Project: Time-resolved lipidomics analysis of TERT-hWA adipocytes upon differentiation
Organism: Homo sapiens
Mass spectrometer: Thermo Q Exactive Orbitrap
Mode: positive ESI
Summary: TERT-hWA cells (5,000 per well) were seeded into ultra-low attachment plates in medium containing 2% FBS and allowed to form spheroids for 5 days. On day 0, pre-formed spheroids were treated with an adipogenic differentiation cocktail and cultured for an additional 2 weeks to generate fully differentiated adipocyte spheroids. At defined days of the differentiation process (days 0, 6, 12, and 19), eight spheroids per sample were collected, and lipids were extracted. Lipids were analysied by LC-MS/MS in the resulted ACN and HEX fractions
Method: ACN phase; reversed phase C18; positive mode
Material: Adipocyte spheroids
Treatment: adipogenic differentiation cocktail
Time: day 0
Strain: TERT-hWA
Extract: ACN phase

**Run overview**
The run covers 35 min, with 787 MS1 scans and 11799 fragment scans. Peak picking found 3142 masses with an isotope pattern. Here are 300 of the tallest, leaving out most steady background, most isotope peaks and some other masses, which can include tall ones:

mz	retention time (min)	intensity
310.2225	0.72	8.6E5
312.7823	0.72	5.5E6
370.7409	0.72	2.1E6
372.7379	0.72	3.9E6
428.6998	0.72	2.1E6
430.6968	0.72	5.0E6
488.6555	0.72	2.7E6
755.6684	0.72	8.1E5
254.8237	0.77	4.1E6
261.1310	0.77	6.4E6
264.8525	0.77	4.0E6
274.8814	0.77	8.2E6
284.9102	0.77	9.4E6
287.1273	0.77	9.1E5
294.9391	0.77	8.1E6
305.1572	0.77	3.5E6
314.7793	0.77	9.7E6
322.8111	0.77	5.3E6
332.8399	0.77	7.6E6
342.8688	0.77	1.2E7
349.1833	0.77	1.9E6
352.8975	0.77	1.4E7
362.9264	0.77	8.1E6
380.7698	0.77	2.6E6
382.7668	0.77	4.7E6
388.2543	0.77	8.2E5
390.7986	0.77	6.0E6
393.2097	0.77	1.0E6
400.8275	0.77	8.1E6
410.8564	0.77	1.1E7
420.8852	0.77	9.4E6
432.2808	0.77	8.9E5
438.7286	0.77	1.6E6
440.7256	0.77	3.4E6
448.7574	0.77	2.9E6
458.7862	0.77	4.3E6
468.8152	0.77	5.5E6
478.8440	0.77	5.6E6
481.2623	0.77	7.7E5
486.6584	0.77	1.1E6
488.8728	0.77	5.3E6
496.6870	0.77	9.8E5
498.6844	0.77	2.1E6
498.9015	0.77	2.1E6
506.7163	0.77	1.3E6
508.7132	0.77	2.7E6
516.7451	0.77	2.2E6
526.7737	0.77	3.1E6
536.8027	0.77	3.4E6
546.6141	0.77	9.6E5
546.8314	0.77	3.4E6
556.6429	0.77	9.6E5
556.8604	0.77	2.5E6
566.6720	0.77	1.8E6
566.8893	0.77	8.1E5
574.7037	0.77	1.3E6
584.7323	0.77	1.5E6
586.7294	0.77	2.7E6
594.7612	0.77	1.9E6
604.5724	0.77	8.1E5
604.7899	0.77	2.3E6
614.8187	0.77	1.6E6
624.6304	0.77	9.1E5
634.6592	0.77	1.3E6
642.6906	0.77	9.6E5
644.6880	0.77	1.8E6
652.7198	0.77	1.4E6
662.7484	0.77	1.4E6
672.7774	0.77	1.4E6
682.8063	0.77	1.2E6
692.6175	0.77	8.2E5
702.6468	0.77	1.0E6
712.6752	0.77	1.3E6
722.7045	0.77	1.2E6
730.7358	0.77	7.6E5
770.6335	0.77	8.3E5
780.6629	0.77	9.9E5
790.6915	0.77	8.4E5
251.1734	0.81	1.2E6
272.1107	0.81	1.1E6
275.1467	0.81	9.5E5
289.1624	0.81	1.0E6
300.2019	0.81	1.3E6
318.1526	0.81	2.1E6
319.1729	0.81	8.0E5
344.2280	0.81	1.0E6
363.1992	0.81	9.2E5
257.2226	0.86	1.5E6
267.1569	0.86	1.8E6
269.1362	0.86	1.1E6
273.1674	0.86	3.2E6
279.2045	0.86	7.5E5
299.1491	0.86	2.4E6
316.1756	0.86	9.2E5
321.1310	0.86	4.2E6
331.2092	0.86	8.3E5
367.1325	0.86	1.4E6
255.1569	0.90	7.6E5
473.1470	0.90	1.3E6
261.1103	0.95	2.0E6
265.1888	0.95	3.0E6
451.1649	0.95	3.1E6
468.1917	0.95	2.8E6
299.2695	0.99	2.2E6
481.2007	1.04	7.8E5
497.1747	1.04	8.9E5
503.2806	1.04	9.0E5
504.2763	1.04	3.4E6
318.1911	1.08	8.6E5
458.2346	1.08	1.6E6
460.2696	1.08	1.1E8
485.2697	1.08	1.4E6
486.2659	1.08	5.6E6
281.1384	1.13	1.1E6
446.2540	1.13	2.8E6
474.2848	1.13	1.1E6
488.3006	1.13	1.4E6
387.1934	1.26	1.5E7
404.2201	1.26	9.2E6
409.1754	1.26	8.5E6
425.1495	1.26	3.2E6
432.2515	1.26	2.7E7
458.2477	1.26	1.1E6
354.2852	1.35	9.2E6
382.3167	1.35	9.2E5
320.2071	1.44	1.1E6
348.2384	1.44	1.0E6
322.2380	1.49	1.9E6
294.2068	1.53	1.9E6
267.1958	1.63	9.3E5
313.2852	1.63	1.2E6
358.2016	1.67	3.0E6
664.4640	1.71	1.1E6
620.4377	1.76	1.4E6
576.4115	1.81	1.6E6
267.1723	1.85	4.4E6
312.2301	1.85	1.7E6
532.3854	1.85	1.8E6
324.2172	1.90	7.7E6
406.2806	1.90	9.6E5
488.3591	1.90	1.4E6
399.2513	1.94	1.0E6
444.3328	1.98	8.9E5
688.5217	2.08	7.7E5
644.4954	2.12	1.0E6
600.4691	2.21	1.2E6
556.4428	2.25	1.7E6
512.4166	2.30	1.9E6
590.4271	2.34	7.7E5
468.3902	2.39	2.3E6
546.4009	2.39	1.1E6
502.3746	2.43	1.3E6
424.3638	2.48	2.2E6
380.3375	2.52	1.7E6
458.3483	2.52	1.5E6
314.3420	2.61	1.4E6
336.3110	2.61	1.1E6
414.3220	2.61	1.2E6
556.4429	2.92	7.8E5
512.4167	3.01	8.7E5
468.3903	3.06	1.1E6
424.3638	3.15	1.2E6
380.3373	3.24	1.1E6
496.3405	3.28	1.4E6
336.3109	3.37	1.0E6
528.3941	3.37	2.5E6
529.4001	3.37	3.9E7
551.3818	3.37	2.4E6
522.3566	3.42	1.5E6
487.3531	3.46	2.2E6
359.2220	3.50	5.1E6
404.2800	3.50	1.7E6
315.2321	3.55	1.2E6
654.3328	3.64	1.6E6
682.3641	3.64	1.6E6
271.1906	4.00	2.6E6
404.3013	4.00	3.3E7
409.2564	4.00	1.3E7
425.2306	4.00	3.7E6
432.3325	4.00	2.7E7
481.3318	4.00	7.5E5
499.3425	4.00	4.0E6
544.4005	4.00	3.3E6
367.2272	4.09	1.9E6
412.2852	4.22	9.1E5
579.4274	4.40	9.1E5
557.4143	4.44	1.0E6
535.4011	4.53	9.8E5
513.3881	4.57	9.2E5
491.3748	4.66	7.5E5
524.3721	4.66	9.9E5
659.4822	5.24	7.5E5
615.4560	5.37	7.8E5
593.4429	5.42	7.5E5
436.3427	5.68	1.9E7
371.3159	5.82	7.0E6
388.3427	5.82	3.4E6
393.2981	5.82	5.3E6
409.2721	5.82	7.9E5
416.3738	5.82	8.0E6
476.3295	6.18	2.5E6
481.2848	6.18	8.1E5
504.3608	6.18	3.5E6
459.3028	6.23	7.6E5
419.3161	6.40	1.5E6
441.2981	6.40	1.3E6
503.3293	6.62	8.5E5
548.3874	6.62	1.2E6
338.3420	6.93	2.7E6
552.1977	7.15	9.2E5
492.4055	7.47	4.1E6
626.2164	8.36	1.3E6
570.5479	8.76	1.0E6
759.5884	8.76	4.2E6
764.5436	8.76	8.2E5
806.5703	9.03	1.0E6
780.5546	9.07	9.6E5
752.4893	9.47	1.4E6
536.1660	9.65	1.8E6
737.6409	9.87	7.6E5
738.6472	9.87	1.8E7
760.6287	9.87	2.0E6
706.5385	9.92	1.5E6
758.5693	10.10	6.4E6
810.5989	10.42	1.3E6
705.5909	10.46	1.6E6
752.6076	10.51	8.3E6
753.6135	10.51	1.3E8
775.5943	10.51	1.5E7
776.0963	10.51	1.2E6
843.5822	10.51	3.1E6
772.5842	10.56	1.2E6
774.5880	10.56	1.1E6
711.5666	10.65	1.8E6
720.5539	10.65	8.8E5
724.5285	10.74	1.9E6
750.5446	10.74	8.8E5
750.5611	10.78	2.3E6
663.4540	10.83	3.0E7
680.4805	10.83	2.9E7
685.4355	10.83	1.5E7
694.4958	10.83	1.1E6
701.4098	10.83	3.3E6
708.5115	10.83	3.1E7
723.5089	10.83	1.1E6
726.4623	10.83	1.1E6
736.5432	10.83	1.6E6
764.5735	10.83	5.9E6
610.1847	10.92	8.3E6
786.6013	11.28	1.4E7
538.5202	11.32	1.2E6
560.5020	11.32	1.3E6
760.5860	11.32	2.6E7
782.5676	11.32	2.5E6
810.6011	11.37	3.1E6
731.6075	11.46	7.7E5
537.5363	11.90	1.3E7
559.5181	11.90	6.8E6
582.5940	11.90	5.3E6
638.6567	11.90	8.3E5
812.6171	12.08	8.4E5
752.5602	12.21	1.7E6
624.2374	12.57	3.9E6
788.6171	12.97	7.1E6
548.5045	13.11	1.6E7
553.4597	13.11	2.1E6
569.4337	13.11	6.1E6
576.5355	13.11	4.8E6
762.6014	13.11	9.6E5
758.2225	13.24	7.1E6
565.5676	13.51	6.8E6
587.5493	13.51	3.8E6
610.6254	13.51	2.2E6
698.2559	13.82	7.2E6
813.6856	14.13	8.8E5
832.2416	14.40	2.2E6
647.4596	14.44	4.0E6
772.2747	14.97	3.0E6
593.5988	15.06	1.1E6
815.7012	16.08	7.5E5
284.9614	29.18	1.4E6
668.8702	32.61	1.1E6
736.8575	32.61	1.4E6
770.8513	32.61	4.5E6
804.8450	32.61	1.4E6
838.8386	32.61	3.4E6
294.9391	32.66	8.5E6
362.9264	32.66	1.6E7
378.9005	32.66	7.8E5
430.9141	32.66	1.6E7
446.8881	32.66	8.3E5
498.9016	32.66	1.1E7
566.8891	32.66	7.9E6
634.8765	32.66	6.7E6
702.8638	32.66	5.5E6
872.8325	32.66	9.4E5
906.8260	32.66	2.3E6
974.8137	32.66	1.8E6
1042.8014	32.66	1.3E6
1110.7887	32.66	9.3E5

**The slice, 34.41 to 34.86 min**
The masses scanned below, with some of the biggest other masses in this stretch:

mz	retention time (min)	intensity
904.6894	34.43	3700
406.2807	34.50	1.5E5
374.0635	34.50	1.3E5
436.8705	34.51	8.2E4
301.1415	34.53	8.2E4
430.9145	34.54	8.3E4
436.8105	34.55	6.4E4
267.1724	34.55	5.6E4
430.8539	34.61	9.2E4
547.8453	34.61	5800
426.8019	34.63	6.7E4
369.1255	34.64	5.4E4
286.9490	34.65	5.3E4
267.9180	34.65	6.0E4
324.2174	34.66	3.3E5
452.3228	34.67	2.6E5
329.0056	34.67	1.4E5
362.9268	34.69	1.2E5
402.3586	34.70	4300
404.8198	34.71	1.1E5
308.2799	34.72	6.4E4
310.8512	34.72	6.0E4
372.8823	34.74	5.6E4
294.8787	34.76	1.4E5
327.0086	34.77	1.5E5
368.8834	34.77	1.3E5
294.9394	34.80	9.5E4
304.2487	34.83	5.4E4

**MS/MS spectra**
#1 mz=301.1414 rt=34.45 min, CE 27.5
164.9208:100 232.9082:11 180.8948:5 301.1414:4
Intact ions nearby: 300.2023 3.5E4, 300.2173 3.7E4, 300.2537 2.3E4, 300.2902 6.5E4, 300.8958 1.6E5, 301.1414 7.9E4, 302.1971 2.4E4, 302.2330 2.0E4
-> The ion is C16H22NaO4+. Another ion of the same compound would help confirm this. Some main peaks are unassigned, so the spectrum may be mixed. The spectrum may be mixed.

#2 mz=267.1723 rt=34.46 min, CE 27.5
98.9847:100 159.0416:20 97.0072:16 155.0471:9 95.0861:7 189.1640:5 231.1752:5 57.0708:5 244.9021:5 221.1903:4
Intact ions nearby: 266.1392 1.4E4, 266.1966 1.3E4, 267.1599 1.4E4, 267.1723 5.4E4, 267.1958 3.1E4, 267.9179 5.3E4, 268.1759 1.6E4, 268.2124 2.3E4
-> [M+H]+ of C12H27O4P; best candidate, uncertain: Tributyl phosphate, CCCCOP(=O)(OCCCC)OCCCC. Estimated probability 0.55. Class: Organic phosphoric acids and derivatives. This scan alone may not settle the call. The spectrum may be mixed.
Structure candidates for C12H27O4P [M+H]+, most likely first: Tributyl phosphate, CCCCOP(=O)(OCCCC)OCCCC: 55%; Triisobutyl phosphate, CC(C)COP(=O)(OCC(C)C)OCC(C)C: 5%; none of these: 40%
Peaks: 155.0471 C4H12O4P+; 98.9847 H4O4P+; 95.0861 C7H11+; 57.0708 C4H9+

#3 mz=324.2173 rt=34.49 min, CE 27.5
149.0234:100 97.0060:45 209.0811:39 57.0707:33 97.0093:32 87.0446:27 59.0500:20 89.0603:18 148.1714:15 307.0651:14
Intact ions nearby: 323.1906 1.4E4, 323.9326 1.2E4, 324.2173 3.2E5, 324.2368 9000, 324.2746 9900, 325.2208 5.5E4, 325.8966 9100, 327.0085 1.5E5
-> Ion C18H30NO4+, likely [M+NH4]+ of C18H26O4; structure open. Estimated probability 0.71. Class: Benzene and substituted derivatives.
Structure candidates for C18H26O4 [M+NH4]+, most likely first: 2-O-heptyl 1-O-propyl benzene-1,2-dicarboxylate, CCCCCCCOC(=O)c1ccccc1C(=O)OCCC: 16%; CCCOC(=O)c1ccccc1C(=O)OC(C(C)C)C(C)C: 6%; 4-O-heptyl 1-O-propyl benzene-1,4-dicarboxylate, CCCCCCCOC(=O)c1ccc(C(=O)OCCC)cc1: 5%; 3-O-heptyl 1-O-propyl benzene-1,3-dicarboxylate, CCCCCCCOC(=O)c1cccc(C(=O)OCCC)c1: 3%; none of these: 70%
Peaks: 209.0811 C11H13O4+; 149.0234 C8H5O3+; 87.0446 C4H7O2+; 59.0500 C3H7O+; 57.0707 C4H9+

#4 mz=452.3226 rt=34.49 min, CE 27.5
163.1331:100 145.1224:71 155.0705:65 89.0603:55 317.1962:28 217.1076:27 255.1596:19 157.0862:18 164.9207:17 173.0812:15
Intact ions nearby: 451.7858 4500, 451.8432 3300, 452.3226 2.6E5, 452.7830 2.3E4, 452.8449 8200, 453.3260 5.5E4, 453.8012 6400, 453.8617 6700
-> [M+NH4]+ of C22H42O8; best candidate, uncertain: Bis[2-(2-butoxyethoxy)ethyl] hexandioate, CCCCOCCOCCOC(=O)CCCCC(=O)OCCOCCOCCCC. Estimated probability 0.69.
Structure candidates for C22H42O8 [M+NH4]+, most likely first: Bis[2-(2-butoxyethoxy)ethyl] hexandioate, CCCCOCCOCCOC(=O)CCCCC(=O)OCCOCCOCCCC: 69%; none of these: 31%
Peaks: 217.1076 C10H17O5+; 173.0812 C8H13O4+; 163.1331 C8H19O3+; 157.0862 C8H13O3+; 155.0705 C8H11O3+; 145.1224 C8H17O2+; 89.0603 C4H9O2+

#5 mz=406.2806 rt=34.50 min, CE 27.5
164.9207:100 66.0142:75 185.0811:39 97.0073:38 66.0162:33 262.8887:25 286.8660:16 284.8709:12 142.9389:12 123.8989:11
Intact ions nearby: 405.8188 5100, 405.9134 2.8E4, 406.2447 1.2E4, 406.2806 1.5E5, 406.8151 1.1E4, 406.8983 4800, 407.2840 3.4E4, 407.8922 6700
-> Ion formula probably C20H40NO7+. The call may need more than this one scan. Some main peaks are unassigned, so the spectrum may be mixed.

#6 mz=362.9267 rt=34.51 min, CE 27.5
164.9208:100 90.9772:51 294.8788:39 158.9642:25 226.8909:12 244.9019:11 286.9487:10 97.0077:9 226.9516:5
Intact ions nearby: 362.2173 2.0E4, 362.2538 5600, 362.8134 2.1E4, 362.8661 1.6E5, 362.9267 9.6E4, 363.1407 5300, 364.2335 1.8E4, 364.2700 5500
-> Likely salt cluster ion. Estimated probability 0.80. The spectrum may be mixed.

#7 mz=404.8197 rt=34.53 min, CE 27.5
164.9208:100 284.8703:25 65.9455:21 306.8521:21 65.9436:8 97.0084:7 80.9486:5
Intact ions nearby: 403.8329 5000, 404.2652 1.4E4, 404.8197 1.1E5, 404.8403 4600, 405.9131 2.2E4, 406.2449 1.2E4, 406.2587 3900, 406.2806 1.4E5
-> Likely inorganic or metal-containing ion. Estimated probability 0.80.

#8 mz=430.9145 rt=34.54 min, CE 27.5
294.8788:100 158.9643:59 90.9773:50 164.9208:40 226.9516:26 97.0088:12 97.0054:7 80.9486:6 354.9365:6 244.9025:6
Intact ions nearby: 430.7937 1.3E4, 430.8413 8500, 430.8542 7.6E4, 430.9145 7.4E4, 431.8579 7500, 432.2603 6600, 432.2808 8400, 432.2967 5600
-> Likely salt cluster ion. This scan alone may not settle the call. Estimated probability 0.78. The spectrum may be mixed.

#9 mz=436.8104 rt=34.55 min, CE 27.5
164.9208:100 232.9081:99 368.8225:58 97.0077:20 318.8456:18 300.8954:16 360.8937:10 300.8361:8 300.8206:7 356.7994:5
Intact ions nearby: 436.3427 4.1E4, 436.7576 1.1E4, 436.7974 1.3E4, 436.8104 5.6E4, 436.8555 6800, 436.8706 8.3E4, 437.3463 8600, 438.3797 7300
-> Likely inorganic or metal-containing ion. Estimated probability 0.80. The spectrum may be mixed.

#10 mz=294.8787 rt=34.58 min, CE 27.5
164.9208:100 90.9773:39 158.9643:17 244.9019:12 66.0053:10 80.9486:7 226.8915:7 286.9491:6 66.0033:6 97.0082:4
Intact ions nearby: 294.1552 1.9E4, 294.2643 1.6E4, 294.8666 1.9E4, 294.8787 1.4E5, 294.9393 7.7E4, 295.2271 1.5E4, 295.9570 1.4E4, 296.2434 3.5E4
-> Likely inorganic or metal-containing ion. Estimated probability 0.80. The spectrum may be mixed.

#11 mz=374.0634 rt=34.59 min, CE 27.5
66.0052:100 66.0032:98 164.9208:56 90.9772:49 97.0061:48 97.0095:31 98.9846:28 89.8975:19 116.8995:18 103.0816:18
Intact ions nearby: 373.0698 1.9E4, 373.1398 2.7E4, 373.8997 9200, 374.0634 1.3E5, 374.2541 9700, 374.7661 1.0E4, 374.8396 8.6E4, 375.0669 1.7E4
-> Likely inorganic or metal-containing ion. This scan alone may not settle the call. Estimated probability 0.78.

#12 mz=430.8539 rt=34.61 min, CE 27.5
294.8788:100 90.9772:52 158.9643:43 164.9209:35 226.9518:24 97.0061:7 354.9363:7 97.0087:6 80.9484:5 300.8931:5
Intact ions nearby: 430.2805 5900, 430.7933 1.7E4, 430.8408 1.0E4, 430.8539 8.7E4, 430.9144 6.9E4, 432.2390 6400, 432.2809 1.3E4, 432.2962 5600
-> Likely inorganic or metal-containing ion. Estimated probability 0.80. The spectrum may be mixed.

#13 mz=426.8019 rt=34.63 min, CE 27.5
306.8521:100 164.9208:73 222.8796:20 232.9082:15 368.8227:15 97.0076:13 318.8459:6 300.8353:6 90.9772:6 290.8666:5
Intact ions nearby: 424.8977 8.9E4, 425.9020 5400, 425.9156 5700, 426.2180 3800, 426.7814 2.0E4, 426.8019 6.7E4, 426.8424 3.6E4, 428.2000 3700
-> Likely inorganic or metal-containing ion. Estimated probability 0.80. The spectrum may be mixed.

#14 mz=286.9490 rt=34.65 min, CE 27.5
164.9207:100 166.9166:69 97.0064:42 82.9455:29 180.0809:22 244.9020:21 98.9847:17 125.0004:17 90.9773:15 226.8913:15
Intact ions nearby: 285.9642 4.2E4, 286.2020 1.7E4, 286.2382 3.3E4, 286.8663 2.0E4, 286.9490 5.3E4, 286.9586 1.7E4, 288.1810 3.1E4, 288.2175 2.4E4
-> Likely inorganic or metal-containing ion. Estimated probability 0.80. The spectrum may be mixed.

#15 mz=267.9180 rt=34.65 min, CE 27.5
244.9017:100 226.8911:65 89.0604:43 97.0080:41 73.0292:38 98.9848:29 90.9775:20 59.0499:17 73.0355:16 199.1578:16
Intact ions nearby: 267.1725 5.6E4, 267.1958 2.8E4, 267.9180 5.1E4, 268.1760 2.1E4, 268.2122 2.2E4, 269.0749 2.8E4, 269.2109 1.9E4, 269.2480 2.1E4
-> Likely inorganic or metal-containing ion. Estimated probability 0.80. The spectrum may be mixed.

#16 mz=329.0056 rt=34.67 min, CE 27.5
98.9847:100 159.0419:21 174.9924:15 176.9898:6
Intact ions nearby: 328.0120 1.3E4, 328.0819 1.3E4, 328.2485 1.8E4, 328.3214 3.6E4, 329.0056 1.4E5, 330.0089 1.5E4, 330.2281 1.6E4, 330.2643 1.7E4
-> Ion formula probably C9H19Cl3O4P+. The selected precursor is its M+2 isotope peak.

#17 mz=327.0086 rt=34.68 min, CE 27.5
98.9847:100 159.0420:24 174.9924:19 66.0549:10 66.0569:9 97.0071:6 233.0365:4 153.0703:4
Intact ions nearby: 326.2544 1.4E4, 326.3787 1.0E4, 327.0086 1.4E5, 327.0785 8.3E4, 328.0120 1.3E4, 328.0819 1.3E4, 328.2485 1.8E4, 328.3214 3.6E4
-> Ion formula probably C9H19Cl3O4P+.

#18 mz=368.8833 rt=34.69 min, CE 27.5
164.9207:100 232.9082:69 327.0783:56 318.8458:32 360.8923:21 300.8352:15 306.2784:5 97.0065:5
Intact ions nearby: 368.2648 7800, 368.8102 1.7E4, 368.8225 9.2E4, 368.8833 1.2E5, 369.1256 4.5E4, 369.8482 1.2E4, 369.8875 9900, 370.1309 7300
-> Likely inorganic or metal-containing ion. Estimated probability 0.80. The spectrum may be mixed.

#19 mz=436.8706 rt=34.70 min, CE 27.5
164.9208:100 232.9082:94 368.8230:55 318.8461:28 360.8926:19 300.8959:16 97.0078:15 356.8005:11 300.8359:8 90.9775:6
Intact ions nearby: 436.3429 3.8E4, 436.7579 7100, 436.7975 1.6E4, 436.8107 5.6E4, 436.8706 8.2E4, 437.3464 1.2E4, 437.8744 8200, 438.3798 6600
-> Likely inorganic or metal-containing ion. Estimated probability 0.80. The spectrum may be mixed.

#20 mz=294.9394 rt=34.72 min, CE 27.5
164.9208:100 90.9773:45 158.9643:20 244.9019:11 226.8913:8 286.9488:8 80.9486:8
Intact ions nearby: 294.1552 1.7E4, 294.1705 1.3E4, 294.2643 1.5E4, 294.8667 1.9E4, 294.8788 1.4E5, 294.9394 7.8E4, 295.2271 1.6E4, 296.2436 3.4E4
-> Likely salt cluster ion. This scan alone may not settle the call. Estimated probability 0.78. The spectrum may be mixed.

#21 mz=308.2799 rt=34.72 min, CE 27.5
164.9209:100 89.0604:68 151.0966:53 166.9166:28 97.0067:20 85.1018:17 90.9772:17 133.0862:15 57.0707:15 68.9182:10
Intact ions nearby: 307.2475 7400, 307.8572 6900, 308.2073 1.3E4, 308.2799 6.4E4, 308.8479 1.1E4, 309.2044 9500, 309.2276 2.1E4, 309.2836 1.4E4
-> Ion formula probably C16H38NO4+. The call may need more than this one scan. Some main peaks are unassigned, so the spectrum may be mixed.

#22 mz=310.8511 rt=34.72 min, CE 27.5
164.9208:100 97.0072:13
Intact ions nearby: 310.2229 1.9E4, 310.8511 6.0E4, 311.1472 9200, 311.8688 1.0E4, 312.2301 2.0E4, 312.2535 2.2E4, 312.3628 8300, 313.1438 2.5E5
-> Likely inorganic or metal-containing ion. This scan alone may not settle the call. Estimated probability 0.78.

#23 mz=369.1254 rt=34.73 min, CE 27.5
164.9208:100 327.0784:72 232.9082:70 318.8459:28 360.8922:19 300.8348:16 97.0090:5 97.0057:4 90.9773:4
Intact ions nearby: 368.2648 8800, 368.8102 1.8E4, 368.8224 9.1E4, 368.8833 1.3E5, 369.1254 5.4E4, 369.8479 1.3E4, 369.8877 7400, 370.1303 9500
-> The ion is C21H22O4P+. This scan alone may not settle the call. Some main peaks are unassigned, so the spectrum may be mixed. The spectrum may be mixed.

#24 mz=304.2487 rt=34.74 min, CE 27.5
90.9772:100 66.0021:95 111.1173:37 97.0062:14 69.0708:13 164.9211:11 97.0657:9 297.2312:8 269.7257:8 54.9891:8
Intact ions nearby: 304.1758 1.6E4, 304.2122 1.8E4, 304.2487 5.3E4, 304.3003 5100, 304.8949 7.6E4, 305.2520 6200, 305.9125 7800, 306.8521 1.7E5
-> Ion formula probably C16H34NO4+. This scan alone may not settle the call. Some main peaks are unassigned, so the spectrum may be mixed. The spectrum may be mixed.

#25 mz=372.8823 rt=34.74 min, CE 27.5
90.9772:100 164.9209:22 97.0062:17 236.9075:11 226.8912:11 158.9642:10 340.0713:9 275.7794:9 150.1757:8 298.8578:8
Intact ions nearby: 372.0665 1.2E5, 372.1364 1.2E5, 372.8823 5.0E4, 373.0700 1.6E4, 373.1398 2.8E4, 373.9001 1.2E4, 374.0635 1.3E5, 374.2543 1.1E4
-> Likely inorganic or metal-containing ion. Estimated probability 0.80. The spectrum may be mixed.

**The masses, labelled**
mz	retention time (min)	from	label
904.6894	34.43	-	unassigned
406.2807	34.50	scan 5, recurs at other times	tentatively C20H40NO7+ (the spectrum may be mixed) (perhaps background, or a peak's tail)
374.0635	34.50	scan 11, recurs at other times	probably an inorganic or metal-containing ion (perhaps background, or a peak's tail)
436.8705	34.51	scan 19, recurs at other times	probably an inorganic or metal-containing ion (perhaps background, or a peak's tail)
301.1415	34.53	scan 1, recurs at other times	probably C16H22NaO4+ (the spectrum may be mixed) (perhaps background, or a peak's tail)
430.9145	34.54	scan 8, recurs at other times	probably a salt cluster ion (perhaps background, or a peak's tail)
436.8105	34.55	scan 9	probably an inorganic or metal-containing ion
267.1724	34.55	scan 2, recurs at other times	tentatively Tributyl phosphate, C12H27O4P [M+H]+ (the spectrum may be mixed), usually a lab contaminant (perhaps background, or a peak's tail)
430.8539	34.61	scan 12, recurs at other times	probably an inorganic or metal-containing ion (perhaps background, or a peak's tail)
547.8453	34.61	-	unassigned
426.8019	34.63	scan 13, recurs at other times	probably an inorganic or metal-containing ion (perhaps background, or a peak's tail)
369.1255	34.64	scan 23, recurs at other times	probably C21H22O4P+ (the spectrum may be mixed) (perhaps background, or a peak's tail)
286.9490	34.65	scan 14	probably an inorganic or metal-containing ion
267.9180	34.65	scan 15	probably an inorganic or metal-containing ion
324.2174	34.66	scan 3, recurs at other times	probably C18H26O4 [M+NH4]+ (perhaps background, or a peak's tail)
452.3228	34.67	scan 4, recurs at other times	tentatively Bis[2-(2-butoxyethoxy)ethyl] hexandioate, C22H42O8 [M+NH4]+, usually a lab contaminant (perhaps background, or a peak's tail)
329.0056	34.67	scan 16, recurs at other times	perhaps an isotope peak of C9H19Cl3O4P+ (perhaps background, or a peak's tail)
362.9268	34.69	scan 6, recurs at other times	probably a salt cluster ion (perhaps background, or a peak's tail)
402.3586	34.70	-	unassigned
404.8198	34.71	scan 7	probably an inorganic or metal-containing ion
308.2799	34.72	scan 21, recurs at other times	tentatively C16H38NO4+ (the spectrum may be mixed) (perhaps background, or a peak's tail)
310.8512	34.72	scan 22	probably an inorganic or metal-containing ion
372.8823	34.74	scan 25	probably an inorganic or metal-containing ion
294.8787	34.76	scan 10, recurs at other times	probably an inorganic or metal-containing ion (perhaps background, or a peak's tail)
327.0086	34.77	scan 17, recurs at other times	tentatively C9H19Cl3O4P+ (perhaps background, or a peak's tail)
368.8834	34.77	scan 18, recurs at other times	probably an inorganic or metal-containing ion (perhaps background, or a peak's tail)
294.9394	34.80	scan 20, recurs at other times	probably a salt cluster ion (perhaps background, or a peak's tail)
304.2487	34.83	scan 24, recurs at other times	tentatively C16H34NO4+ (the spectrum may be mixed) (perhaps background, or a peak's tail)